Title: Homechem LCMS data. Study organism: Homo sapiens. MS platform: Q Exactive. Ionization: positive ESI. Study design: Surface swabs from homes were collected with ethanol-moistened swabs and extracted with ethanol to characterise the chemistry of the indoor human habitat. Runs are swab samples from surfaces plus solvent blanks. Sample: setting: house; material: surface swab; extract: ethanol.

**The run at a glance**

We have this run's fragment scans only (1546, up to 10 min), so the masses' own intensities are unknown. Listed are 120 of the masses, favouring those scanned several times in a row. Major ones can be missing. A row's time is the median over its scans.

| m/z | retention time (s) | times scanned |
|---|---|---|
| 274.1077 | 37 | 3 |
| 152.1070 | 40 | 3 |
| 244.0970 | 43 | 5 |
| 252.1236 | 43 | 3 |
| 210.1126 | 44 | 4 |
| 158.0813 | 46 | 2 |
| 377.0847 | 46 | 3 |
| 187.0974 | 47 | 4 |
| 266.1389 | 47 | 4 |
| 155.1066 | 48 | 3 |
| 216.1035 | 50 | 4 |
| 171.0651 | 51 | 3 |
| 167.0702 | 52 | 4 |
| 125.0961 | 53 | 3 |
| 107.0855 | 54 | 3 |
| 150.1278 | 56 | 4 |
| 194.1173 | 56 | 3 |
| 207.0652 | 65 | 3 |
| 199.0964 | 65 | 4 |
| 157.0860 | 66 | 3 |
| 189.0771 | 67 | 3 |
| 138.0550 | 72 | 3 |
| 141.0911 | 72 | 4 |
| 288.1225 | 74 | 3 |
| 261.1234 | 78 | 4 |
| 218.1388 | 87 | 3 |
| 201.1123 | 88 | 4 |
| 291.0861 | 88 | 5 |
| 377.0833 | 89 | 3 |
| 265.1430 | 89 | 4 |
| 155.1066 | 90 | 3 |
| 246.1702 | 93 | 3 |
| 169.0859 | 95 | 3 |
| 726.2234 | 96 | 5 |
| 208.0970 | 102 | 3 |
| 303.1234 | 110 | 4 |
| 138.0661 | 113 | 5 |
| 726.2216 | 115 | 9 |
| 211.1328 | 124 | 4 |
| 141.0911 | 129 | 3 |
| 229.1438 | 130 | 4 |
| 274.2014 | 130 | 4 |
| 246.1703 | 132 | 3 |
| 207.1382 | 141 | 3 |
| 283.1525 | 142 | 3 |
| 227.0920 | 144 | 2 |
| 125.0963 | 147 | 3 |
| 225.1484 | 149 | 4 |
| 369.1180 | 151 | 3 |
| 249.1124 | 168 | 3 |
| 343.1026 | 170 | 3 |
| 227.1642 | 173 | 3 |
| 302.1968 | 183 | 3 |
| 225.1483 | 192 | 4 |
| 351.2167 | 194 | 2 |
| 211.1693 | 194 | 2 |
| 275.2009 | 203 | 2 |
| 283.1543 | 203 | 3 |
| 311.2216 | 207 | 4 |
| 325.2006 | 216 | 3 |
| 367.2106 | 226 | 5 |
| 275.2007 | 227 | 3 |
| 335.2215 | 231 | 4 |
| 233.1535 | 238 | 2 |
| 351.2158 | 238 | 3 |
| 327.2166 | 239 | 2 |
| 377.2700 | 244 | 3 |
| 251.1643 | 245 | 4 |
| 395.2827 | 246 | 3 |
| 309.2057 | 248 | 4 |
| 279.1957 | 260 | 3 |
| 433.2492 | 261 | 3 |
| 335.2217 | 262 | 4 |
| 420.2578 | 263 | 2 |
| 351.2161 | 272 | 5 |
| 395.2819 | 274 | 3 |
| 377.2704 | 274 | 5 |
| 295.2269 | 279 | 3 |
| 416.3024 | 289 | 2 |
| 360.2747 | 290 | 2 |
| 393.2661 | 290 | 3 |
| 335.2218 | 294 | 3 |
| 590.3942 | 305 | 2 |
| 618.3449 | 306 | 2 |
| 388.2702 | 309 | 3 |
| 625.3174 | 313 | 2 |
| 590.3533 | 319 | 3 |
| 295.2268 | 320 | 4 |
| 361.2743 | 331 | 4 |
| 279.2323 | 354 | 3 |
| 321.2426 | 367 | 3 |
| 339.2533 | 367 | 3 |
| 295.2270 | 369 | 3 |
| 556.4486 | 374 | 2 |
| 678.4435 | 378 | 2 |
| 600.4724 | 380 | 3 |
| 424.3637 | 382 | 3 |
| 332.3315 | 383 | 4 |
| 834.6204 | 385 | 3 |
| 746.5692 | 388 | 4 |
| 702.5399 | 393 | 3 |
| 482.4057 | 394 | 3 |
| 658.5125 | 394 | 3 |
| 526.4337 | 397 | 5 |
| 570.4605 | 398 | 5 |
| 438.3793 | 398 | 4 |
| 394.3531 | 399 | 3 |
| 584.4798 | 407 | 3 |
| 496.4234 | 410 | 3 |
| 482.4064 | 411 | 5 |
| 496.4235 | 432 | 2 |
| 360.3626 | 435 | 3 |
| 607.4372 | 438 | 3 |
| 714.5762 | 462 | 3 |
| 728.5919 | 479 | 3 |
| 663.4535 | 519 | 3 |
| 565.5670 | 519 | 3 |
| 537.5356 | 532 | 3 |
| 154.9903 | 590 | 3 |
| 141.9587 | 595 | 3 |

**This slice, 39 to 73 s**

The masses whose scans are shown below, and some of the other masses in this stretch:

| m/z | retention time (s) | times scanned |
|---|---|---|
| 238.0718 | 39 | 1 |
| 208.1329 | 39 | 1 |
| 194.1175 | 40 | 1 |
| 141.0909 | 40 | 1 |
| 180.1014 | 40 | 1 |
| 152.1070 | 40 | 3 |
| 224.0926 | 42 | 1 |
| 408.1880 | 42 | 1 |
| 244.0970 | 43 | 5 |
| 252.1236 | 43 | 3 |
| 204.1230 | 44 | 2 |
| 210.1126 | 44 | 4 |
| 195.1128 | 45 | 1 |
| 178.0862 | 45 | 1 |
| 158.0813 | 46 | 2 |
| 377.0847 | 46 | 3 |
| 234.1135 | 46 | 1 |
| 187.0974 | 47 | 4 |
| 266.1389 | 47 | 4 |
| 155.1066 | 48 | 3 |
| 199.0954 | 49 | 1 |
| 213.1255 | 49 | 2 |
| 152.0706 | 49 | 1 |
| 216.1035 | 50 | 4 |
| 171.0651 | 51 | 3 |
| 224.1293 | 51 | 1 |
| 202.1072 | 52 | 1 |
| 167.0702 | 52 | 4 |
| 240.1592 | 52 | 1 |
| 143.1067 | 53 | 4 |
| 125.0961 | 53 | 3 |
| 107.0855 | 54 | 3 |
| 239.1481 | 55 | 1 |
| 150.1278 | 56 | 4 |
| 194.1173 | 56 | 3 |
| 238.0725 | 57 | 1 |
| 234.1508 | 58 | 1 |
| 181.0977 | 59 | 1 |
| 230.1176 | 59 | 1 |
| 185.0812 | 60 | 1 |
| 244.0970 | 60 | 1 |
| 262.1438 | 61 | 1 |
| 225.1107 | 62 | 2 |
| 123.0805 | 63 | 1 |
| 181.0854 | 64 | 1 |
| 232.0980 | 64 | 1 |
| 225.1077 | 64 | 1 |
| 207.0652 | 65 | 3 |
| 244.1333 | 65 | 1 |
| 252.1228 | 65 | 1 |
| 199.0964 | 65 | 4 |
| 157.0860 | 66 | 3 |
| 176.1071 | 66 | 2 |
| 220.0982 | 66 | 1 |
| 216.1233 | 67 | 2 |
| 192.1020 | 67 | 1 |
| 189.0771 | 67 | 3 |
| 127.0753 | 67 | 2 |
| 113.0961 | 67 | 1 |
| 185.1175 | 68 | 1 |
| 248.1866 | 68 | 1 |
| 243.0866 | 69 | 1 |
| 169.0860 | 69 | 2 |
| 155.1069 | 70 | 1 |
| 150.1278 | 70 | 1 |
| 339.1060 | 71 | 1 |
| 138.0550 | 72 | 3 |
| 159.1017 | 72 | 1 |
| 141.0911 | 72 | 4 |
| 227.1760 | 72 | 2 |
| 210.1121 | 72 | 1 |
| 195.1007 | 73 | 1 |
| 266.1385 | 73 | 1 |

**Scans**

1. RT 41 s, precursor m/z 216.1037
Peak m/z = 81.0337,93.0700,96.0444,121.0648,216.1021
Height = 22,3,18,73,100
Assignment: C13H14NO2+; most likely C13H13NO2 as [M+H]+. No structure assigned. Estimated probability 0.85.

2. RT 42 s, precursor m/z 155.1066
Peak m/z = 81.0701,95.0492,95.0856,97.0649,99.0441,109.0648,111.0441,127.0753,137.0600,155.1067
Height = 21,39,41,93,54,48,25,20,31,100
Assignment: Assigned product ions: 109.0648 C7H9O+, 99.0441 C5H7O2+, 97.0649 C6H9O+. C9H15O2+; most likely C9H14O2 as [M+H]+. No structure assigned. Estimated probability 0.85.

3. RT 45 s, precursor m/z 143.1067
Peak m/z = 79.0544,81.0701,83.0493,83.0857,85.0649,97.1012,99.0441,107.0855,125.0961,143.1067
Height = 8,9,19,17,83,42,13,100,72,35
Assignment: Assigned product ions: 125.0961 C8H13O+, 107.0855 C8H11+, 85.0649 C5H9O+. C8H15O2+; most likely C8H14O2 as [M+H]+. No structure assigned. Estimated probability 0.80.

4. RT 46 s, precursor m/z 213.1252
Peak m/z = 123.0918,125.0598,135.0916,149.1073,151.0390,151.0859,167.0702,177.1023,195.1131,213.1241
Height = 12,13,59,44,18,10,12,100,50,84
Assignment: Low-mass fragments fit 149.1073 C9H13N2+, 135.0916 C8H11N2+, 125.0598 C7H9O2+, 123.0918 C7H11N2+.

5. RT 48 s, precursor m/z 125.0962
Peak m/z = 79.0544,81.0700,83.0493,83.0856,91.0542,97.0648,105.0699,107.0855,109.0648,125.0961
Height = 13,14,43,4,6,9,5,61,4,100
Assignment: Peaks explained: 107.0855 C8H11+, 83.0493 C5H7O+, 81.0700 C6H9+, 79.0544 C6H7+. Ion formula C8H13O+; adduct and structure open. Estimated probability 1.00. Likely class: Organooxygen compounds.

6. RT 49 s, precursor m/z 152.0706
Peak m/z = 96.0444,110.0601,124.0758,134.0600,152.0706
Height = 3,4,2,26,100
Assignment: Assigned product ions: 134.0600 C8H8NO+, 110.0601 C6H8NO+, 96.0444 C5H6NO+. Ion formula C8H10NO2+; adduct and structure open. Estimated probability 1.00.

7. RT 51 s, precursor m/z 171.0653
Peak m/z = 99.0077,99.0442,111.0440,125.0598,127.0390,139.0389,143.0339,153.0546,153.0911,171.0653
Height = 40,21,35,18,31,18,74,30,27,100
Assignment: Assigned ions: 153.0546 C8H9O3+, 143.0339 C6H7O4+, 127.0390 C6H7O3+, 111.0440 C6H7O2+, 99.0442 C5H7O2+, 99.0077 C4H3O3+. Ion C8H11O4+; neutral C8H10O4, RDBE 4; structure open.

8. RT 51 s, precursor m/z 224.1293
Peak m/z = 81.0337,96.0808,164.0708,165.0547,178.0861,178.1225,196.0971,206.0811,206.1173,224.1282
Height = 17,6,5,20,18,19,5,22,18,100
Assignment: Neutral losses: C2H4 to 196.0971, C3H9N to 165.0547. Low-mass fragments fit 96.0808 C6H10N+, 81.0337 C5H5O+.

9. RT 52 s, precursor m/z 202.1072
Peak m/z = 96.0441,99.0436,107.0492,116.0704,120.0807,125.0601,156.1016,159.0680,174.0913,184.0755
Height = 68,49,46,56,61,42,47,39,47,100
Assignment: Neutral losses: CH2O2 to 156.1016. Low-mass fragments fit 125.0601 C7H9O2+, 116.0704 C5H10NO2+.

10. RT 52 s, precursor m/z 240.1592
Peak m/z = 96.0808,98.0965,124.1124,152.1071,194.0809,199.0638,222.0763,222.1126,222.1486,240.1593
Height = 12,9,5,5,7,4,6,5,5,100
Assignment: Neutral losses: H2O to 222.1486. Fragments: 222.1486 C13H20NO2+, 124.1124 C8H14N+, 98.0965 C6H12N+, 96.0808 C6H10N+. Ion formula probably C13H22NO3+. Estimated probability 0.83.

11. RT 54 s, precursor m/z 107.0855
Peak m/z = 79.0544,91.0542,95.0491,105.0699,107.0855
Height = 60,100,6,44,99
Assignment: Fragment formulas: 91.0542 C7H7+, 79.0544 C6H7+. Ion formula C8H11+; adduct and structure open. Estimated probability 1.00.
Chance of each structure for C8H12O [M+H-H2O]+:
  2,5-dimethylcyclohexa-2,4-dien-1-ol, CC1=CC=C(C)C(O)C1 0.07
  1,5-dimethylcyclohexa-2,4-dien-1-ol, CC1=CC=CC(C)(O)C1 0.06
  1,4-dimethylcyclohexa-2,4-dien-1-ol, CC1=CCC(C)(O)C=C1 0.05
  other 0.82

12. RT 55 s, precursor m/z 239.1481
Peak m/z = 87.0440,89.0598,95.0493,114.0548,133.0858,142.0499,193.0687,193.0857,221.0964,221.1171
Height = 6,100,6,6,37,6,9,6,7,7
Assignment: [M+H]+ of C10H22O6; best candidate, uncertain: pentaethylene glycol, OCCOCCOCCOCCOCCO. A better scan would help confirm this. Estimated probability 0.50.
Chance of each structure for C10H22O6 [M+H]+:
  pentaethylene glycol, OCCOCCOCCOCCOCCO 0.50
  other 0.50

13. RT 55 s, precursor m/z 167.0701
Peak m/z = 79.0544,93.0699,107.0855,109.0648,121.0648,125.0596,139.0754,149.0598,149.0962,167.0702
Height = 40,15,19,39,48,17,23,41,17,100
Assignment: Assigned ions: 149.0598 C9H9O2+, 121.0648 C8H9O+, 79.0544 C6H7+. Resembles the [M+H-H2O]+ spectrum of 3,4-dihydroxyphenylglycol (OCC(O)c1ccc(O)c(O)c1, m/z 153.0546); the precursor differs by +CH2. That gives C9H11O3+. Treat the relationship as a lead only.

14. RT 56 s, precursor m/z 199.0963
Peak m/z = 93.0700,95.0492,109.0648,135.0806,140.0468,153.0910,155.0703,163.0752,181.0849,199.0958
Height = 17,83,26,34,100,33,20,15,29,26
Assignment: Neutral losses: H2O to 181.0849, 2 H2O to 163.0752, CH2O2 to 153.0910, CH2O2 + H2O to 135.0806. C10H15O4+; most likely C10H14O4 as [M+H]+. No structure assigned. A better scan would help confirm this. Estimated probability 0.78.

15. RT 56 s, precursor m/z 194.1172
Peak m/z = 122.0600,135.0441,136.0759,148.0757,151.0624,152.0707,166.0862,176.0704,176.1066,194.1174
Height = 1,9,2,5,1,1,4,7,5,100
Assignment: Neutral losses: H2O to 176.1066, C2H4 to 166.0862, C2H6O to 148.0757, C3H9N to 135.0441. Ion formula probably C11H16NO2+. A better scan would help confirm this. Estimated probability 0.61.

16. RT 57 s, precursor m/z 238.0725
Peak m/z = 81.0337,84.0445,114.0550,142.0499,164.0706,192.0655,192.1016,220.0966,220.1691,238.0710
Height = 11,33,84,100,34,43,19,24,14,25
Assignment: Assigned ions: 142.0499 C6H8NO3+, 114.0550 C5H8NO2+. [M+H]+ of C11H11NO5; best candidate, uncertain: O=C(CN1C(=O)CCC1C(=O)O)c1ccco1. Estimated probability 0.64. Likely class: Carboxylic acids and derivatives.
Chance of each structure for C11H11NO5 [M+H]+:
  O=C(CN1C(=O)CCC1C(=O)O)c1ccco1 0.64
  other 0.36

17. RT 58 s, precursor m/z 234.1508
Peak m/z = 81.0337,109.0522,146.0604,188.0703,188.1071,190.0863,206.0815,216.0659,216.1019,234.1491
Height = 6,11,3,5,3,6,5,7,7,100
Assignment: Low-mass fragments fit 81.0337 C5H5O+.

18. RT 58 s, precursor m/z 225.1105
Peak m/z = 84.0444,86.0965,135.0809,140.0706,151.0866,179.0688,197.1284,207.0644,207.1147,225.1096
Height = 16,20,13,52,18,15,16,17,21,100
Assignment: Neutral losses: C2H6O to 179.0688. Low-mass fragments fit 151.0866 C8H11N2O+, 86.0965 C5H12N+. Often a marker: 86.0965 (leucine or isoleucine immonium); isomers are possible.

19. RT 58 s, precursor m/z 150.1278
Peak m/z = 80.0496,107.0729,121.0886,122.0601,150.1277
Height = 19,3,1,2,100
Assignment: Ion formula C10H16N+; adduct and structure open. Estimated probability 1.00. Likely class: Pyridines and derivatives.
Chance of each structure for C10H16N [M]+:
  1-pentylpyridin-1-ium, CCCCC[n+]1ccccc1 0.16
  1-(3-methylbutyl)pyridin-1-ium, CC(C)CC[n+]1ccccc1 0.10
  other 0.74

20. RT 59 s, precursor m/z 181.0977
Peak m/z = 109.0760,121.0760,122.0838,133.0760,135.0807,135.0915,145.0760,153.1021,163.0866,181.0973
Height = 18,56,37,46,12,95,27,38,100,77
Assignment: Fragments: 163.0866 C9H11N2O+, 135.0915 C8H11N2+, 121.0760 C7H9N2+. Ion formula C9H13N2O2+; adduct and structure open. Estimated probability 0.99.

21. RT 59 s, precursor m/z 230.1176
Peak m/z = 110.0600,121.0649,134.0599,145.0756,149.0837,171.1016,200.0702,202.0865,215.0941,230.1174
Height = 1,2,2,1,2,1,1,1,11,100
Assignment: Peaks explained: 134.0599 C8H8NO+, 121.0649 C8H9O+. Ion formula C14H16NO2+; adduct and structure open. Estimated probability 0.98.
Chance of each structure for C14H17NO3 [M+H-H2O]+:
  2-(furan-2-ylmethylamino)-1-(4-methoxyphenyl)ethanol, COc1ccc(C(O)CNCc2ccco2)cc1 0.10
  other 0.90

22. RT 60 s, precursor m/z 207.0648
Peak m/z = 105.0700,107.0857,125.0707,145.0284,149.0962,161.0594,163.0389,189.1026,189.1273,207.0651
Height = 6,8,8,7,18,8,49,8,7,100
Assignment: Ion formula C11H11O4+; adduct and structure open. Possibly formed in the source. Estimated probability 0.93.

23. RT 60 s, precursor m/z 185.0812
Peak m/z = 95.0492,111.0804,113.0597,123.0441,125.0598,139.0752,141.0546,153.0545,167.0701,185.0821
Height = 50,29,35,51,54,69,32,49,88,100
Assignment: Fragment formulas: 167.0701 C9H11O3+, 139.0752 C8H11O2+. C9H13O4+; most likely C9H12O4 as [M+H]+. No structure assigned. Estimated probability 0.76.

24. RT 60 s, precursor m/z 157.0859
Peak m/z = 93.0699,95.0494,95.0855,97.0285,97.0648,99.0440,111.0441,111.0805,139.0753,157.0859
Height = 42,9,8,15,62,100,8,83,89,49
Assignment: Neutral losses: H2O to 139.0753, CH2O2 to 111.0805, C2H4O2 to 97.0648, CH2O2 + H2O to 93.0699. Ion formula C8H13O3+; adduct and structure open. A better scan would help confirm this. Estimated probability 0.98.

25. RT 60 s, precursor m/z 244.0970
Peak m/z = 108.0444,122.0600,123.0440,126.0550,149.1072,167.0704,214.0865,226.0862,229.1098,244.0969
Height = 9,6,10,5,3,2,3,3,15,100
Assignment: Neutral losses: H2O to 226.0862, CH2O to 214.0865. Assigned ions: 123.0440 C7H7O2+, 108.0444 C6H6NO+. Ion formula C14H14NO3+; adduct and structure open. Estimated probability 0.99.

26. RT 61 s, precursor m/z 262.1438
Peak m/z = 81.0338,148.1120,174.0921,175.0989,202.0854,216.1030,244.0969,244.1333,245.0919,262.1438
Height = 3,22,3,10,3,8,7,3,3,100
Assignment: Neutral losses: H2O to 244.1333, C2H6O to 216.1030. Peaks explained: 202.0854 C12H12NO2+, 174.0921 C11H12NO+, 148.1120 C10H14N+, 81.0338 C5H5O+. C15H20NO3+; most likely C15H19NO3 as [M+H]+. No structure assigned. Estimated probability 0.84.

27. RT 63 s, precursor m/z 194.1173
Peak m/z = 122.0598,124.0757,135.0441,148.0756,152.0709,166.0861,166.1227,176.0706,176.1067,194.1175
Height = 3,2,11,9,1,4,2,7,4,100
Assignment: Neutral losses: H2O to 176.1067, C2H4 to 166.0861, C2H6O to 148.0756, C3H9N to 135.0441. Ion formula probably C11H16NO2+. A better scan would help confirm this. Estimated probability 0.84.
Chance of each structure:
  isoproterenol, CC(C)NCC(O)c1ccc(O)c(O)c1 as [M+H-H2O]+ 0.10
  2-phenyl-2-(propan-2-ylamino)acetic acid, CC(C)NC(C(=O)O)c1ccccc1 as [M+H]+ 0.04
  (4-carboxyphenyl)methyl-trimethylazanium, C[N+](C)(C)Cc1ccc(C(=O)O)cc1 as [M]+ 0.04
  2-phenyl-2-(propylamino)acetic acid, CCCNC(C(=O)O)c1ccccc1 as [M+H]+ 0.03
  other 0.79

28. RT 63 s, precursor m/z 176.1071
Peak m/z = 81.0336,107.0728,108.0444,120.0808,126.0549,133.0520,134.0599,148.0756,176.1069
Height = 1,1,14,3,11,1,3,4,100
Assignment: Fragments: 148.0756 C9H10NO+, 134.0599 C8H8NO+, 120.0808 C8H10N+, 108.0444 C6H6NO+. Ion formula C11H14NO+; adduct and structure open. Estimated probability 0.98.

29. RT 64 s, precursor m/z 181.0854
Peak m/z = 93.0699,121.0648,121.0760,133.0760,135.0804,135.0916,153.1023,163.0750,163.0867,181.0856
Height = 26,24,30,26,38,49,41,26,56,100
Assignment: Comes out with scan 14, and together they fit one molecule, C10H14O4, as [M+H]+ there and [M+H-H2O]+ here. That would make the ion C10H13O3+.

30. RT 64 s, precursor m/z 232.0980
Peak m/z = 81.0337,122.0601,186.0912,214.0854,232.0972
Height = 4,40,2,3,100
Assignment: Fragments: 214.0854 C13H12NO2+, 186.0912 C12H12NO+, 122.0601 C7H8NO+, 81.0337 C5H5O+. Ion formula C13H14NO3+; adduct and structure open. Estimated probability 0.99.

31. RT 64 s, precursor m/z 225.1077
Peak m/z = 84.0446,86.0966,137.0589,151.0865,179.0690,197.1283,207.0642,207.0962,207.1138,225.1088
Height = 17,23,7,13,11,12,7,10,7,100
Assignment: Neutral losses: H2O to 207.0962. Low-mass fragments fit 86.0966 C5H12N+, 84.0446 C4H6NO+. Often a marker: 86.0966 (leucine or isoleucine immonium), 84.0446 (glutamate or glutamine fragment); isomers are possible.

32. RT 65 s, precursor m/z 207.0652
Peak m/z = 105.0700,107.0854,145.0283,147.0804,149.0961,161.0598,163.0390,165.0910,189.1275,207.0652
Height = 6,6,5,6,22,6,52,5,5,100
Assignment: Neutral losses: CH2O2 to 161.0598. Ion formula probably C11H11O4+. This spectrum alone may not be enough to confirm it. Estimated probability 0.81.

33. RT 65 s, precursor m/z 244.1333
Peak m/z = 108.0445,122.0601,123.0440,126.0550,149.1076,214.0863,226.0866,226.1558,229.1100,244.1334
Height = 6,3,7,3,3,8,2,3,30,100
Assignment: Ion formula C15H18NO2+; adduct and structure open. This ion alone may not settle the call. Estimated probability 0.96.

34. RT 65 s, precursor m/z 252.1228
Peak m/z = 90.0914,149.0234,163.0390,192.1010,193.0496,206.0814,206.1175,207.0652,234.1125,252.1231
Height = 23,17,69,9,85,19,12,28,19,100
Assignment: Peaks explained: 207.0652 C11H11O4+, 193.0496 C10H9O4+, 163.0390 C9H7O3+. Ion formula C13H18NO4+; adduct and structure open. Estimated probability 0.99.

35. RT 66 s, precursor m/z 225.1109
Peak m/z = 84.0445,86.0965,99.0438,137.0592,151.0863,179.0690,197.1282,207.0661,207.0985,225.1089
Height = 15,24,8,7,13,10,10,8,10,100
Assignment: Neutral losses: C2H6O to 179.0690. Low-mass fragments fit 86.0965 C5H12N+. Often a marker: 86.0965 (leucine or isoleucine immonium); isomers are possible.

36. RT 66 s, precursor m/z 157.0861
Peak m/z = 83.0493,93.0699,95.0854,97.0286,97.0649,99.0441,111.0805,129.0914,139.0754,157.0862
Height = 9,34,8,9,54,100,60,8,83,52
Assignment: Neutral losses: H2O to 139.0754, CH2O2 to 111.0805, C2H4O2 to 97.0649, CH2O2 + H2O to 93.0699. Ion formula C8H13O3+; adduct and structure open. A better scan would help confirm this. Estimated probability 0.97.

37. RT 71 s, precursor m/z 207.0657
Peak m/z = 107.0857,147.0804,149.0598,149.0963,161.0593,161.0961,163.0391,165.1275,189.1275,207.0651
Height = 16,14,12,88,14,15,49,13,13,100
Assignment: Neutral losses: CH2O2 to 161.0593. Ion formula C11H11O4+; adduct and structure open. Possibly formed in the source. Estimated probability 0.94.

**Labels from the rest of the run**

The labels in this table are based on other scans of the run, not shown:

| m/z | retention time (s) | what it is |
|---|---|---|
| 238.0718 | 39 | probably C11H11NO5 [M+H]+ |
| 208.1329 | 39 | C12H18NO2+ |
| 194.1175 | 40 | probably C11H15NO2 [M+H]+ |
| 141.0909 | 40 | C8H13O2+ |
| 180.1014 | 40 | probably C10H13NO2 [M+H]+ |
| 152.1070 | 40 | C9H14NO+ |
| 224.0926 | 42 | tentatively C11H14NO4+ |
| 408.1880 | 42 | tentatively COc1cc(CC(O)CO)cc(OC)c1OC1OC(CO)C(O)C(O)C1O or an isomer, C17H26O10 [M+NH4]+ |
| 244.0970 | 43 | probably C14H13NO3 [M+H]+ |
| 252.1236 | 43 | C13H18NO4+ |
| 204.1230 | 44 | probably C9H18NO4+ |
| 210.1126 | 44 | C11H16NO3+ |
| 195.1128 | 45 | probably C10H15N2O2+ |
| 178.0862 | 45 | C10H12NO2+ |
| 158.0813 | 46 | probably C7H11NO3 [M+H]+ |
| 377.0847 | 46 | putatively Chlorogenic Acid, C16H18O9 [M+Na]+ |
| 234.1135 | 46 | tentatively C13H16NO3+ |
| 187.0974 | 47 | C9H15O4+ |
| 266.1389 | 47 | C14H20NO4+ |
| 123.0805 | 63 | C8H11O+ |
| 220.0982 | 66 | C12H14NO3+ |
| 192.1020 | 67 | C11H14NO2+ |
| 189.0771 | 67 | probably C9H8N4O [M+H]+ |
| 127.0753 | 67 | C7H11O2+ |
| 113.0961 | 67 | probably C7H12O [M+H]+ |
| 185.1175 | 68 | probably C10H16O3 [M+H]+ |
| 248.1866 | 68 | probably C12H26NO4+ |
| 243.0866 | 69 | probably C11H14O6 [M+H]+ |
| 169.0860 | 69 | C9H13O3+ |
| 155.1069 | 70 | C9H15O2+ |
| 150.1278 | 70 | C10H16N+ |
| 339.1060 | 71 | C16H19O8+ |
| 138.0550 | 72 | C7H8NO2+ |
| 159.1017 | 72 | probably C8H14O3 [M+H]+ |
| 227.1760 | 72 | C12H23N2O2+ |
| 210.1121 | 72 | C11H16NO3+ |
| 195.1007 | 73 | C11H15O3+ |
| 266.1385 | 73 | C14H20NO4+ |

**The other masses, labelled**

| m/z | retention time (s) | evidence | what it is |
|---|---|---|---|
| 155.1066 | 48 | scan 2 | probably C9H14O2 [M+H]+ |
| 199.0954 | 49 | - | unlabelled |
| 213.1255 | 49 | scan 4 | unlabelled |
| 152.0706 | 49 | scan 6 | C8H10NO2+ |
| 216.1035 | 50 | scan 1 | probably C13H13NO2 [M+H]+ |
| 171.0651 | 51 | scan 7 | C8H11O4+ |
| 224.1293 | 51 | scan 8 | unlabelled |
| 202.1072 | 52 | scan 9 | unlabelled |
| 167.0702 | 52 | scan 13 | C9H11O3+ |
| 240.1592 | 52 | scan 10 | tentatively C13H22NO3+ |
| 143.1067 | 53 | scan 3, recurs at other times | probably C8H14O2 [M+H]+ (perhaps background, or a peak's tail) |
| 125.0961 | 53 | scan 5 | C8H13O+ |
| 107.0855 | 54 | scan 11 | C8H11+ |
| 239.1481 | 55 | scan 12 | tentatively pentaethylene glycol, C10H22O6 [M+H]+, usually a lab contaminant |
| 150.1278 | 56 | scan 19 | C10H16N+ |
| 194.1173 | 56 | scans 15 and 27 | tentatively C11H16NO2+ |
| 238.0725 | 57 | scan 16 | tentatively O=C(CN1C(=O)CCC1C(=O)O)c1ccco1, C11H11NO5 [M+H]+ |
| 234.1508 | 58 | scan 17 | unlabelled |
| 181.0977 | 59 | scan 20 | C9H13N2O2+ |
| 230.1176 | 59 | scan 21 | C14H16NO2+ |
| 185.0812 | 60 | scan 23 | probably C9H12O4 [M+H]+ |
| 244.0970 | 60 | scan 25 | C14H14NO3+ |
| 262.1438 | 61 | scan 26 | probably C15H19NO3 [M+H]+ |
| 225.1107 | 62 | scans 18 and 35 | unlabelled |
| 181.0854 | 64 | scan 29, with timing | probably [M+H-H2O]+ of the molecule that gives 199.0964 (C10H14O4) |
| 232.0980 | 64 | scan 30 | C13H14NO3+ |
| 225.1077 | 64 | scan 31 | unlabelled |
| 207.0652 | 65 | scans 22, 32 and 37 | probably C11H11O4+ |
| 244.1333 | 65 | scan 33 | probably C15H18NO2+ |
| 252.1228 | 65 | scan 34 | C13H18NO4+ |
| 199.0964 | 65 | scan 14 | probably C10H14O4 [M+H]+ |
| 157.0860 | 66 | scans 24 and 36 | probably C8H13O3+ |
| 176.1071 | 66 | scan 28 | C11H14NO+ |
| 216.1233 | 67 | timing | probably [M+NH4]+ of the molecule that gives 199.0964 (C10H14O4) |
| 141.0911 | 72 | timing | probably [M+H-H2O]+ of the molecule that gives 159.1017 (C8H14O3) |

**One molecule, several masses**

- At 65 s, 3 masses probably come from one molecule, C10H14O4: 199.0964 [M+H]+, 216.1233 [M+NH4]+ and 181.0854 [M+H-H2O]+.
- At 72 s, 2 masses probably come from one molecule, C8H14O3: 159.1017 [M+H]+ and 141.0911 [M+H-H2O]+.